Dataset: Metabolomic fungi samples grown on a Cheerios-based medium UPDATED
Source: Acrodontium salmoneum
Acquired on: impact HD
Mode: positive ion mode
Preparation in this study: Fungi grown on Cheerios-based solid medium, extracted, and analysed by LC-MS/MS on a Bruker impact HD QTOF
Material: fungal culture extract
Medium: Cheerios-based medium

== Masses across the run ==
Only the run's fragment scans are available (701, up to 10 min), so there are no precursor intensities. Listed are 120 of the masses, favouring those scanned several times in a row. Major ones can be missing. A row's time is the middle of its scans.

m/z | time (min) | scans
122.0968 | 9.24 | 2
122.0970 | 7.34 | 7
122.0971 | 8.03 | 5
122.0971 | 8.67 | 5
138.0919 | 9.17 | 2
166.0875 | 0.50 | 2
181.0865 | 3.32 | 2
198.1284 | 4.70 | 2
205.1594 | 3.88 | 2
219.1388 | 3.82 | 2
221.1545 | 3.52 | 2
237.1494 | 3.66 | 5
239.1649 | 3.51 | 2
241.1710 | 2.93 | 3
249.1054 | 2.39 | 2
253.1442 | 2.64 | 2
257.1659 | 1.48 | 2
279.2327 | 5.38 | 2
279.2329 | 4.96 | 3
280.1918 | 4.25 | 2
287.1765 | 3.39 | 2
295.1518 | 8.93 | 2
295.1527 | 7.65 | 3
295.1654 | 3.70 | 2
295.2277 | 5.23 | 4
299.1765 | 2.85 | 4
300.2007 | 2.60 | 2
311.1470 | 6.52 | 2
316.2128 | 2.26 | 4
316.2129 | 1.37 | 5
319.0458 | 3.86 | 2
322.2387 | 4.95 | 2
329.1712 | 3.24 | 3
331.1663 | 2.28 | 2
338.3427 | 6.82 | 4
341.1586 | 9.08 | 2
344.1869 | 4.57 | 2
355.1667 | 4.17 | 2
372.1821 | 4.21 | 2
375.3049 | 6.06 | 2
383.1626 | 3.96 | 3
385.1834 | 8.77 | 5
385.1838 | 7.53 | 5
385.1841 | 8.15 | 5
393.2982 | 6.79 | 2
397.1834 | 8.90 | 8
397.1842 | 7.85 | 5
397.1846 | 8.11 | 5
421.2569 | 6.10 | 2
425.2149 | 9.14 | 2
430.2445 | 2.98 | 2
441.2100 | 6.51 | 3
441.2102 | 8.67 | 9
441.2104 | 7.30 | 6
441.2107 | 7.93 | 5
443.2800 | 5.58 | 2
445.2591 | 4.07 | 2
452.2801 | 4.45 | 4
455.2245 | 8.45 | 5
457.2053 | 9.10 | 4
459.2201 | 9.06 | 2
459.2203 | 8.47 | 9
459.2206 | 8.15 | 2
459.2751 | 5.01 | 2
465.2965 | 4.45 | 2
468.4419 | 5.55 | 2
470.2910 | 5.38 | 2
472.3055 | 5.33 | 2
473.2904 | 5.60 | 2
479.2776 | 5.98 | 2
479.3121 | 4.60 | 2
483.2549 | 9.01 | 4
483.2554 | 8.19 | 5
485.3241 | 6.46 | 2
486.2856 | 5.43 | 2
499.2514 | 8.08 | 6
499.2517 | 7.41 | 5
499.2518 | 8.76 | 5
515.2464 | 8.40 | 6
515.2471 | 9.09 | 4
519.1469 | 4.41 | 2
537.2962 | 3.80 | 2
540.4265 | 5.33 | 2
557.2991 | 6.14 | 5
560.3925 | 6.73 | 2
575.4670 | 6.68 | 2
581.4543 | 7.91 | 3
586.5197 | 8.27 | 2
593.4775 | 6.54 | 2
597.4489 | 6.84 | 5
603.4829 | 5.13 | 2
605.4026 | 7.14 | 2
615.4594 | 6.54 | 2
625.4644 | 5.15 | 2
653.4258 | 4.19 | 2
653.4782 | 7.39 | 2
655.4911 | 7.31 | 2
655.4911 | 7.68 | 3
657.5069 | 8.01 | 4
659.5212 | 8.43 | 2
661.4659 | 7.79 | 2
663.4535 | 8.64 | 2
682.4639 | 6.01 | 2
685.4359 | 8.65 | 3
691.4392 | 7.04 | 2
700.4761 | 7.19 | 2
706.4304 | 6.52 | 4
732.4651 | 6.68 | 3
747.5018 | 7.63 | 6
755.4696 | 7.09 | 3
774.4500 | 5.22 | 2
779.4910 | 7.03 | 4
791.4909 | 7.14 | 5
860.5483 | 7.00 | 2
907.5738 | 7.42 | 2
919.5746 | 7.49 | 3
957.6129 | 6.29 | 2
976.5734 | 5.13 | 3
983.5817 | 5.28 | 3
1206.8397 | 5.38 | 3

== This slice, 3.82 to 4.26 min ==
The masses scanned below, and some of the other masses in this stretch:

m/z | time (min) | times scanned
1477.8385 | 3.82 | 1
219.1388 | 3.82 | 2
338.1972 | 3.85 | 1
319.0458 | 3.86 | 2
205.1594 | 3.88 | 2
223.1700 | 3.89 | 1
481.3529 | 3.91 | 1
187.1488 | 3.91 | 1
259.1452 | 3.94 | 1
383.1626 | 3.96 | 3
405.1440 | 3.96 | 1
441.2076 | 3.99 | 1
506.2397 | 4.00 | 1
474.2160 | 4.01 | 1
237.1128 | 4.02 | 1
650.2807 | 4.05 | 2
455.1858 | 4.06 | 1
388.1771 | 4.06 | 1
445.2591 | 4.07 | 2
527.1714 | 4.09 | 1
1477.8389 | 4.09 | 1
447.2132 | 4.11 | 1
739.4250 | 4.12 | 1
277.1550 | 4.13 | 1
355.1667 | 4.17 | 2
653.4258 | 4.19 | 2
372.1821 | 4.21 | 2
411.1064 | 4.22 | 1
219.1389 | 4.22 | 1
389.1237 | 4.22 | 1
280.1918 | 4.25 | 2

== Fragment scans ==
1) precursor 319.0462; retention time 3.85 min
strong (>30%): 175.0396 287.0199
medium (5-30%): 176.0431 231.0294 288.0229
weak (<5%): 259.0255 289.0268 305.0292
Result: Ion formula C15H11O8+; adduct and structure open.
Peak formulas, by exact mass:
- 175.0396 = C10H7O3+
- 231.0294 = C12H7O5+ loss of C3H4O3

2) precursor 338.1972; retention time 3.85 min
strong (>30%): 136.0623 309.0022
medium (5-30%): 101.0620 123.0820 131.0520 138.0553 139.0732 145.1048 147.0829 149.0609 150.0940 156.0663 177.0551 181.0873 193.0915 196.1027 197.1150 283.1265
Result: Tentative composition C18H28NO5+. Some main peaks are unassigned, so the spectrum may be mixed.

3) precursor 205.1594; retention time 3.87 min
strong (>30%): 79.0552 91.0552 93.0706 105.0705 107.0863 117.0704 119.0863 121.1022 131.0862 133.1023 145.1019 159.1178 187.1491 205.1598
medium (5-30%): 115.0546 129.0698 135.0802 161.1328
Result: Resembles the [M+H-H2O]+ spectrum of 4H-Tomentosin (C=C1C(=O)OC2CC(C)C(CCC(C)O)=CCC12, m/z 233.1536); the precursor differs by -CO. 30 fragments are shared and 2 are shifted. That gives C14H21O+. Treat the relationship as a lead only.
Peak formulas, by exact mass:
- 79.0552 = C6H7+
- 91.0552 = C7H7+
- 93.0706 = C7H9+
- 105.0705 = C8H9+
- 107.0863 = C8H11+ loss of C6H10O
- 117.0704 = C9H9+ loss of C5H12O
- 119.0863 = C9H11+ loss of C5H10O
- 121.1022 = C9H13+ loss of C5H8O
- 131.0862 = C10H11+ loss of C4H10O
- 133.1023 = C10H13+ loss of C4H8O
- 135.0802 = C9H11O+ loss of C5H10
- 145.1019 = C11H13+ loss of C3H8O
- 159.1178 = C12H15+ loss of C2H6O
- 161.1328 = C12H17+ loss of C2H4O
- 187.1491 = C14H19+ loss of H2O
- 205.1598 = C14H21O+ (precursor)

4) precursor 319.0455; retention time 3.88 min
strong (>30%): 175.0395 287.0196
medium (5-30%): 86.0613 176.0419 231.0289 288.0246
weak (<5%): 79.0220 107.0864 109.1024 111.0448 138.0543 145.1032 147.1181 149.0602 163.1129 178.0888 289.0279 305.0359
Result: Tentative composition C15H11O8+. This ion alone may not settle the call.
Peak formulas, by exact mass:
- 175.0395 = C10H7O3+
- 231.0289 = C12H7O5+ loss of C3H4O3

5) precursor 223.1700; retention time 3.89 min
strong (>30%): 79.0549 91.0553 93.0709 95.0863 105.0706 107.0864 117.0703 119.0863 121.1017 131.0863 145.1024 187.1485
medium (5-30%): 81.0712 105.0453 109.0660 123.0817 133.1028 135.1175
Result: Likely formula C14H22O2 ([M+H]+, ion C14H23O2+).
Peak formulas, by exact mass:
- 79.0549 = C6H7+
- 81.0712 = C6H9+
- 91.0553 = C7H7+
- 93.0709 = C7H9+
- 95.0863 = C7H11+
- 105.0706 = C8H9+
- 107.0864 = C8H11+
- 109.0660 = C7H9O+
- 117.0703 = C9H9+
- 119.0863 = C9H11+
- 121.1017 = C9H13+
- 133.1028 = C10H13+ loss of C4H10O2
- 135.1175 = C10H15+ loss of C4H8O2
- 145.1024 = C11H13+
- 187.1485 = C14H19+ loss of 2 H2O

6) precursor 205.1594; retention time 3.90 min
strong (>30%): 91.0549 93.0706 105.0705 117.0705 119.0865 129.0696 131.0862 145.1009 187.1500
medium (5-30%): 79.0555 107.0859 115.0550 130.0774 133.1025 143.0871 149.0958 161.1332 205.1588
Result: Comes out with scan 5, and the two masses fit one molecule, C14H22O2, as [M+H]+ there and [M+H-H2O]+ here. The ion is then C14H21O+.
Peak formulas, by exact mass:
- 79.0555 = C6H7+
- 91.0549 = C7H7+
- 93.0706 = C7H9+
- 105.0705 = C8H9+
- 107.0859 = C8H11+ loss of C6H10O
- 117.0705 = C9H9+ loss of C5H12O
- 119.0865 = C9H11+ loss of C5H10O
- 130.0774 = C10H10+•
- 131.0862 = C10H11+ loss of C4H10O
- 133.1025 = C10H13+ loss of C4H8O
- 143.0871 = C11H11+
- 145.1009 = C11H13+ loss of C3H8O
- 149.0958 = C10H13O+ loss of C4H8
- 161.1332 = C12H17+ loss of C2H4O
- 187.1500 = C14H19+ loss of H2O
- 205.1588 = C14H21O+ (precursor)

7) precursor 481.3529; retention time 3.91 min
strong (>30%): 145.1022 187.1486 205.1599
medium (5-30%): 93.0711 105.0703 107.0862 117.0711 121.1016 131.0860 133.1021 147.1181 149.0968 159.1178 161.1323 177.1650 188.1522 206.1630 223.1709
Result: Ion formula C28H49O6+; adduct and structure open.
Peak formulas, by exact mass:
- 93.0711 = C7H9+
- 105.0703 = C8H9+
- 107.0862 = C8H11+
- 117.0711 = C9H9+
- 121.1016 = C9H13+
- 131.0860 = C10H11+
- 133.1021 = C10H13+
- 145.1022 = C11H13+
- 147.1181 = C11H15+
- 149.0968 = C10H13O+
- 159.1178 = C12H15+
- 161.1323 = C12H17+
- 177.1650 = C13H21+
- 187.1486 = C14H19+
- 205.1599 = C14H21O+
- 223.1709 = C14H23O2+

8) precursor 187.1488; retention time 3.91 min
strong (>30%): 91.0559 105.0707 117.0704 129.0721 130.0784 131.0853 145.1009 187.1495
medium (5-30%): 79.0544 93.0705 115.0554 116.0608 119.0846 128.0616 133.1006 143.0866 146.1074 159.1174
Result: Appears at about the same time as scan 5, and the two masses fit one molecule, C14H22O2, as [M+H]+ there and [M+H-2H2O]+ here. That would make the ion C14H19+.
Peak formulas, by exact mass:
- 79.0544 = C6H7+
- 93.0705 = C7H9+ loss of C7H10
- 105.0707 = C8H9+ loss of C6H10
- 115.0554 = C9H7+ loss of C5H12
- 117.0704 = C9H9+ loss of C5H10
- 130.0784 = C10H10+•
- 131.0853 = C10H11+ loss of C4H8
- 143.0866 = C11H11+ loss of C3H8
- 145.1009 = C11H13+ loss of C3H6
- 159.1174 = C12H15+ loss of C2H4
- 187.1495 = C14H19+ (precursor)

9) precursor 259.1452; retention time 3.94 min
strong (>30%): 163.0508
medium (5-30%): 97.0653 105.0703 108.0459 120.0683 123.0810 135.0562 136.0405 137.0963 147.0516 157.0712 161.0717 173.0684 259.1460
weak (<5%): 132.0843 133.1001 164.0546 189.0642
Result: Likely formula C15H18N2O2 ([M+H]+, ion C15H19N2O2+).
Peak formulas, by exact mass:
- 97.0653 = C6H9O+
- 105.0703 = C8H9+
- 135.0562 = C7H7N2O+
- 136.0405 = C7H6NO2+
- 137.0963 = C9H13O+
- 161.0717 = C9H9N2O+ loss of C6H10O
- 163.0508 = C8H7N2O2+ loss of C7H12
- 259.1460 = C15H19N2O2+ (precursor)

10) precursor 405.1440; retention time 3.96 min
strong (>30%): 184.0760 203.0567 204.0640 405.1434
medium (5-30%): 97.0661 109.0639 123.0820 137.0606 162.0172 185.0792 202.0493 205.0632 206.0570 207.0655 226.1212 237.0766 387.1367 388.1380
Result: Ion C16H18FN8O4+; neutral C16H17FN8O4, RDBE 12; structure open.
Peak formulas, by exact mass:
- 97.0661 = C6H9O+
- 203.0567 = C9H7N4O2+
- 206.0570 = C9H8N3O3+
- 405.1434 = C16H18FN8O4+ (precursor)

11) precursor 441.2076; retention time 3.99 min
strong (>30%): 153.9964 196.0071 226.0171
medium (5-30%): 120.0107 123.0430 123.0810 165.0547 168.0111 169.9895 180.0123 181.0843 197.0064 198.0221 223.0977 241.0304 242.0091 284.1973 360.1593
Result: No formula scored well. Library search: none.

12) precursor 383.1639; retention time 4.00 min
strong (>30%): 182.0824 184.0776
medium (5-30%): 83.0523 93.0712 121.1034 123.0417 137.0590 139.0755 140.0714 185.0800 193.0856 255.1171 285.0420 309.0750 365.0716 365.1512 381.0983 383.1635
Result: Fragments with one fitting formula: 140.0714 C7H10NO2+. No formula scored well. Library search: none.

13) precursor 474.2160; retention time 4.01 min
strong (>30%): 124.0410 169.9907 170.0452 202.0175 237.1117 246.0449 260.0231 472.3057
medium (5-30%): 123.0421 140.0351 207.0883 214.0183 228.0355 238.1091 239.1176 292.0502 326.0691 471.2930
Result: Fragments with one fitting formula: 140.0351 C6H6NO3+. No formula scored well. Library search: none.

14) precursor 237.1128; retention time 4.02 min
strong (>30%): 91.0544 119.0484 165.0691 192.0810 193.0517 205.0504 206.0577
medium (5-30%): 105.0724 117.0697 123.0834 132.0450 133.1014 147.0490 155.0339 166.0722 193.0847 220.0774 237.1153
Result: Tentative composition C13H17O4+. Some main peaks are unassigned, so the spectrum may be mixed.

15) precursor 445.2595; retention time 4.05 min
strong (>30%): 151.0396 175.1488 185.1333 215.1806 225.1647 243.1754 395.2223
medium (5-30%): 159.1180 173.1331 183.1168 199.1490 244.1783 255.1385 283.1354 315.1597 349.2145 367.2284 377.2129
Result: Ion formula C26H37O6+; adduct and structure open.
Peak formulas, by exact mass:
- 151.0396 = C8H7O3+
- 159.1180 = C12H15+
- 173.1331 = C13H17+
- 175.1488 = C13H19+
- 183.1168 = C14H15+
- 185.1333 = C14H17+
- 199.1490 = C15H19+
- 215.1806 = C16H23+
- 225.1647 = C17H21+
- 243.1754 = C17H23O+
- 255.1385 = C17H19O2+
- 283.1354 = C18H19O3+
- 315.1597 = C19H23O4+
- 367.2284 = C24H31O3+ loss of C2H6O3
- 377.2129 = C25H29O3+
- 395.2223 = C25H31O4+

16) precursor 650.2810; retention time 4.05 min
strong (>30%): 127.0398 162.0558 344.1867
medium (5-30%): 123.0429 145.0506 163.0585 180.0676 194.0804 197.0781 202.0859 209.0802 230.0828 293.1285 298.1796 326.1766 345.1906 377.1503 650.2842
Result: Mass differences fit C12H20O10 to 326.1766. Fragments with one fitting formula: 127.0398 C6H7O3+. No formula scored well. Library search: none.

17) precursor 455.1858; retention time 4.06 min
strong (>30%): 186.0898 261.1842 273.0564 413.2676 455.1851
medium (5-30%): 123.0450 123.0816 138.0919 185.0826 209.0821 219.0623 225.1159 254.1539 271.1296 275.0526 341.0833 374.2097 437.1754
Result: Mass differences fit H2O to 437.1754. Fragments with one fitting formula: 138.0919 C8H12NO+. No formula scored well. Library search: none.

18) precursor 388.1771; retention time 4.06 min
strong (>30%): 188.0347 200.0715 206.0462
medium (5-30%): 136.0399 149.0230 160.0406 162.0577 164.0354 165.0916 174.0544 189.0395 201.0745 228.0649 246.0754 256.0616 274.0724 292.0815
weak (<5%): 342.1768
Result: Tentative composition C21H26NO6+.
Peak formulas, by exact mass:
- 136.0399 = C7H6NO2+
- 160.0406 = C9H6NO2+
- 164.0354 = C8H6NO3+
- 165.0916 = C10H13O2+
- 188.0347 = C10H6NO3+
- 200.0715 = C12H10NO2+
- 206.0462 = C10H8NO4+
- 228.0649 = C10H12O6+•
- 256.0616 = C14H10NO4+
- 274.0724 = C14H12NO5+

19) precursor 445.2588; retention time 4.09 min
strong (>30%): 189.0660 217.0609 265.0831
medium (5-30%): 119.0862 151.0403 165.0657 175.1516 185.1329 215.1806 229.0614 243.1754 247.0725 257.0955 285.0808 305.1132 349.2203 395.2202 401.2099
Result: Tentative composition C26H37O6+. This scan alone may not settle the call. Some main peaks are unassigned, so the spectrum may be mixed.

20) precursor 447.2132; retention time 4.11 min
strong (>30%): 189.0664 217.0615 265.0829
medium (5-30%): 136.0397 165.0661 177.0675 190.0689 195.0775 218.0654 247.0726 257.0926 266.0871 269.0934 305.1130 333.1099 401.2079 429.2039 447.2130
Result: Tentative composition C23H31N2O7+.
Peak formulas, by exact mass:
- 136.0397 = C7H6NO2+
- 165.0661 = C8H9N2O2+
- 177.0675 = C9H9N2O2+
- 189.0664 = C10H9N2O2+
- 195.0775 = C9H11N2O3+
- 217.0615 = C11H9N2O3+
- 247.0726 = C12H11N2O4+
- 257.0926 = C14H13N2O3+
- 265.0829 = C12H13N2O5+
- 269.0934 = C15H13N2O3+
- 333.1099 = C16H17N2O6+
- 401.2079 = C22H29N2O5+ loss of CH2O2
- 429.2039 = C23H29N2O6+ loss of H2O
- 447.2130 = C23H31N2O7+ (precursor)

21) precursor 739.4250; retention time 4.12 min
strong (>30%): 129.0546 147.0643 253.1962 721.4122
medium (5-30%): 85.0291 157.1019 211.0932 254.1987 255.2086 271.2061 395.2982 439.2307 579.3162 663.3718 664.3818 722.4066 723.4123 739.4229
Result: Tentative composition C34H63N2O15+.
Peak formulas, by exact mass:
- 85.0291 = C4H5O2+
- 129.0546 = C6H9O3+
- 157.1019 = C12H13+
- 211.0932 = C6H15N2O6+
- 253.1962 = C19H25+
- 255.2086 = C14H27N2O2+
- 271.2061 = C19H27O+
- 439.2307 = C18H35N2O10+
- 579.3162 = C26H47N2O12+
- 663.3718 = C31H55N2O13+ loss of C3H8O2
- 664.3818 = C31H56N2O13+•
- 721.4122 = C34H61N2O14+ loss of H2O
- 739.4229 = C34H63N2O15+ (precursor)

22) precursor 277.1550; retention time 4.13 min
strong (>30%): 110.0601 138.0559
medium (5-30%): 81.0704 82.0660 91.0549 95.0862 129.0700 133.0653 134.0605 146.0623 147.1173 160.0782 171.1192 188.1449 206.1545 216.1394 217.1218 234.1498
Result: Mass differences fit HNCO to 234.1498. Fragments with one fitting formula: 147.1173 C11H15+, 138.0559 C7H8NO2+, 129.0700 C10H9+, 95.0862 C7H11+, 91.0549 C7H7+, 82.0660 C5H8N+, 81.0704 C6H9+. Tentative formulas, best first: C15H21N2O3+, score 0.45. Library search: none.

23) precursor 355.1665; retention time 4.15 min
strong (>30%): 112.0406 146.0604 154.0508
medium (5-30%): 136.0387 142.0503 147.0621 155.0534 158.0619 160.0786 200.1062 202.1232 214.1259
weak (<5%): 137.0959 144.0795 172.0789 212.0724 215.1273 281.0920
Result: Tentative composition C20H23N2O4+.
Peak formulas, by exact mass:
- 112.0406 = C5H6NO2+
- 142.0503 = C6H8NO3+
- 146.0604 = C9H8NO+
- 154.0508 = C7H8NO3+
- 202.1232 = C13H16NO+

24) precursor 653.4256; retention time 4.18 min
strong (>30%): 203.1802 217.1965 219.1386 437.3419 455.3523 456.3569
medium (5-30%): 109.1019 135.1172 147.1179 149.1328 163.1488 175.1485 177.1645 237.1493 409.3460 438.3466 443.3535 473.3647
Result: Fragments with one fitting formula: 163.1488 C12H19+, 149.1328 C11H17+, 147.1179 C11H15+, 135.1172 C10H15+, 109.1019 C8H13+. No formula scored well. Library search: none. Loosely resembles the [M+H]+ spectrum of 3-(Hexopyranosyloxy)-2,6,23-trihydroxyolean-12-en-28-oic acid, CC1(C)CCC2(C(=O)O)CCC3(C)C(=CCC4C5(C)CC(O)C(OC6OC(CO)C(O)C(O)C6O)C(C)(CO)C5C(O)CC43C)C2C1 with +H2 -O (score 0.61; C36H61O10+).

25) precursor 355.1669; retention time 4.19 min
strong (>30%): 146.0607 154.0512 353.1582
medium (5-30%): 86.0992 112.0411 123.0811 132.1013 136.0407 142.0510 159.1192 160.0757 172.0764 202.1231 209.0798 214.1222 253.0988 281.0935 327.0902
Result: Tentative composition C20H23N2O4+.
Peak formulas, by exact mass:
- 136.0407 = C7H6NO2+
- 142.0510 = C6H8NO3+
- 146.0607 = C9H8NO+
- 154.0512 = C7H8NO3+
- 160.0757 = C10H10NO+
- 172.0764 = C11H10NO+
- 202.1231 = C13H16NO+
- 253.0988 = C15H13N2O2+
- 281.0935 = C16H13N2O3+ loss of C4H10O

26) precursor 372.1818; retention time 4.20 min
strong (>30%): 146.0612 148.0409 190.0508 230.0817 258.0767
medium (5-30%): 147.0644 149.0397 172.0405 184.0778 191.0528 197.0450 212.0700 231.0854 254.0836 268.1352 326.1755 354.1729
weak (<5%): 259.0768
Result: Likely formula C21H25NO5 ([M+H]+, ion C21H26NO5+).
Peak formulas, by exact mass:
- 146.0612 = C9H8NO+
- 148.0409 = C8H6NO2+
- 172.0405 = C10H6NO2+
- 190.0508 = C10H8NO3+
- 197.0450 = C9H9O5+
- 230.0817 = C13H12NO3+
- 258.0767 = C14H12NO4+
- 259.0768 = C18H11O2+
- 268.1352 = C17H18NO2+
- 326.1755 = C20H24NO3+ loss of CH2O2
- 354.1729 = C21H24NO4+ loss of H2O

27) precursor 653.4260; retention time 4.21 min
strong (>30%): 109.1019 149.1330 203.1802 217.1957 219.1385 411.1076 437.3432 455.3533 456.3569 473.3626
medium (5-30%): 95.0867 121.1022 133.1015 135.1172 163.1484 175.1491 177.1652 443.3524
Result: Mass differences fit C6H12O6 to 473.3626. Fragments with one fitting formula: 163.1484 C12H19+, 149.1330 C11H17+, 135.1172 C10H15+, 133.1015 C10H13+, 121.1022 C9H13+, 109.1019 C8H13+, 95.0867 C7H11+. No formula scored well. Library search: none.

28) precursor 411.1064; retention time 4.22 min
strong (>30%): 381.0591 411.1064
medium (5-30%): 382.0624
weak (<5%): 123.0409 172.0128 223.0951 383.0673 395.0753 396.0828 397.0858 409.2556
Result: Likely formula C20H20O8 ([M+Na]+, ion C20H20NaO8+).
Peak formulas, by exact mass:
- 381.0591 = C18H14NaO8+ loss of C2H6
- 395.0753 = C19H16NaO8+ loss of CH4
- 396.0828 = C19H17NaO8+•
- 411.1064 = C20H20NaO8+ (precursor)

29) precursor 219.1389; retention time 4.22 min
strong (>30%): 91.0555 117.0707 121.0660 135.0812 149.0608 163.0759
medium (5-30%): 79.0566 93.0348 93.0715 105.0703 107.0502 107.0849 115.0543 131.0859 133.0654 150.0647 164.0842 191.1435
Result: Likely formula C14H18O2 ([M+H]+, ion C14H19O2+).
Peak formulas, by exact mass:
- 91.0555 = C7H7+
- 93.0348 = C6H5O+
- 105.0703 = C8H9+
- 107.0502 = C7H7O+
- 115.0543 = C9H7+
- 117.0707 = C9H9+
- 121.0660 = C8H9O+ loss of C6H10O
- 131.0859 = C10H11+ loss of C4H8O2
- 133.0654 = C9H9O+ loss of C5H10O
- 135.0812 = C9H11O+ loss of C5H8O
- 149.0608 = C9H9O2+ loss of C5H10
- 163.0759 = C10H11O2+ loss of C4H8
- 164.0842 = C10H12O2+•
- 191.1435 = C13H19O+ loss of CO

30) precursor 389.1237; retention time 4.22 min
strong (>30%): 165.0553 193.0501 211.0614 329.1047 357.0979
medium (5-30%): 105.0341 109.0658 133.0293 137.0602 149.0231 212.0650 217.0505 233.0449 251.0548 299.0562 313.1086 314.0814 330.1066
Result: Appears at about the same time as scan 28, and together they fit one molecule, C20H20O8, as [M+Na]+ there and [M+H]+ here. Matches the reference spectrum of 3-O-methylfunicone. Formula C20H20O8, ion [M+H]+, structure CC=Cc1occ(C(=O)c2c(OC)cc(OC)cc2C(=O)OC)c(=O)c1OC.
Peak formulas, by exact mass:
- 105.0341 = C7H5O+ benzoyl
- 109.0658 = C7H9O+
- 133.0293 = C8H5O2+
- 165.0553 = C9H9O3+ (piece *c1coc(C=CC)c(OC)c1=O)
- 193.0501 = C10H9O4+
- 211.0614 = C10H11O5+
- 217.0505 = C12H9O4+
- 233.0449 = C12H9O5+
- 299.0562 = C16H11O6+ loss of C4H10O2
- 313.1086 = C18H17O5+ loss of C2H4O3
- 329.1047 = C18H17O6+ (piece *c1cc(OC)cc(OC)c1C(=O)c1coc(C=CC)c(OC)c1=O)
- 357.0979 = C19H17O7+ loss of CH4O

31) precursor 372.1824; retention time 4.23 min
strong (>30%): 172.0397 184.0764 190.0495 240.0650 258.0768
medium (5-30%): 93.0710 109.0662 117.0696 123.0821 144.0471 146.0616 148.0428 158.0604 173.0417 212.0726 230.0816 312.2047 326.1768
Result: Mass differences fit CH2O2 to 326.1768. Fragments with one fitting formula: 93.0710 C7H9+. No formula scored well. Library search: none.

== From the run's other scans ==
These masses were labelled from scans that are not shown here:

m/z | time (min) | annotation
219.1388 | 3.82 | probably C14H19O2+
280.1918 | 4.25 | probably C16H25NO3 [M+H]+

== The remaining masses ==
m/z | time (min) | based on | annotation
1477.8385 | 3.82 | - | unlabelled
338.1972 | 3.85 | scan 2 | tentatively C18H28NO5+ (the spectrum may be mixed)
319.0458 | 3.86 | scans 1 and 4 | C15H11O8+
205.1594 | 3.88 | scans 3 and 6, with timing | probably [M+H-H2O]+ of the molecule that gives 223.1700 (C14H22O2)
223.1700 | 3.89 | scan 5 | probably C14H22O2 [M+H]+
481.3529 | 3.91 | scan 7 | C28H49O6+
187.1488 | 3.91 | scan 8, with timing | probably [M+H-2H2O]+ of the molecule that gives 223.1700 (C14H22O2)
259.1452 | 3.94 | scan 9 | probably C15H18N2O2 [M+H]+
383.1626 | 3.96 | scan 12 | unlabelled
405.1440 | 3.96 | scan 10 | C16H18FN8O4+
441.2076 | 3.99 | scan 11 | unlabelled
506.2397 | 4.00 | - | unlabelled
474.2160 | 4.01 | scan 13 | unlabelled
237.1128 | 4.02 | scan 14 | tentatively C13H17O4+ (the spectrum may be mixed)
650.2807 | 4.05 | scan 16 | unlabelled
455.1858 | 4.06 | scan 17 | unlabelled
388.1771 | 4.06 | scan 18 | tentatively C21H26NO6+
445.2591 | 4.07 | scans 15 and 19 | C26H37O6+
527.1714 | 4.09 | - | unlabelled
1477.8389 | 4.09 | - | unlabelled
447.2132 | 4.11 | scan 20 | tentatively C23H31N2O7+
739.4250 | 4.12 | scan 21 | tentatively C34H63N2O15+
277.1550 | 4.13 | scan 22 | unlabelled
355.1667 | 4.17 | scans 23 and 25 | tentatively C20H23N2O4+
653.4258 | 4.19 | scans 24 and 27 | unlabelled
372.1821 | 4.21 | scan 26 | probably C21H25NO5 [M+H]+
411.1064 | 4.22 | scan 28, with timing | probably [M+Na]+ of the molecule that gives 389.1237 (putatively 3-O-methylfunicone)
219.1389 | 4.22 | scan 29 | probably C14H18O2 [M+H]+
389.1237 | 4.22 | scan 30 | putatively 3-O-methylfunicone, C20H20O8 [M+H]+

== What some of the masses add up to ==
- At 3.89 min, 3 masses probably come from one molecule, C14H22O2: 223.1700 [M+H]+, 205.1594 [M+H-H2O]+ and 187.1488 [M+H-2H2O]+.
- At 4.22 min, 2 masses probably come from one molecule, putatively 3-O-methylfunicone (C20H20O8): 389.1237 [M+H]+ and 411.1064 [M+Na]+.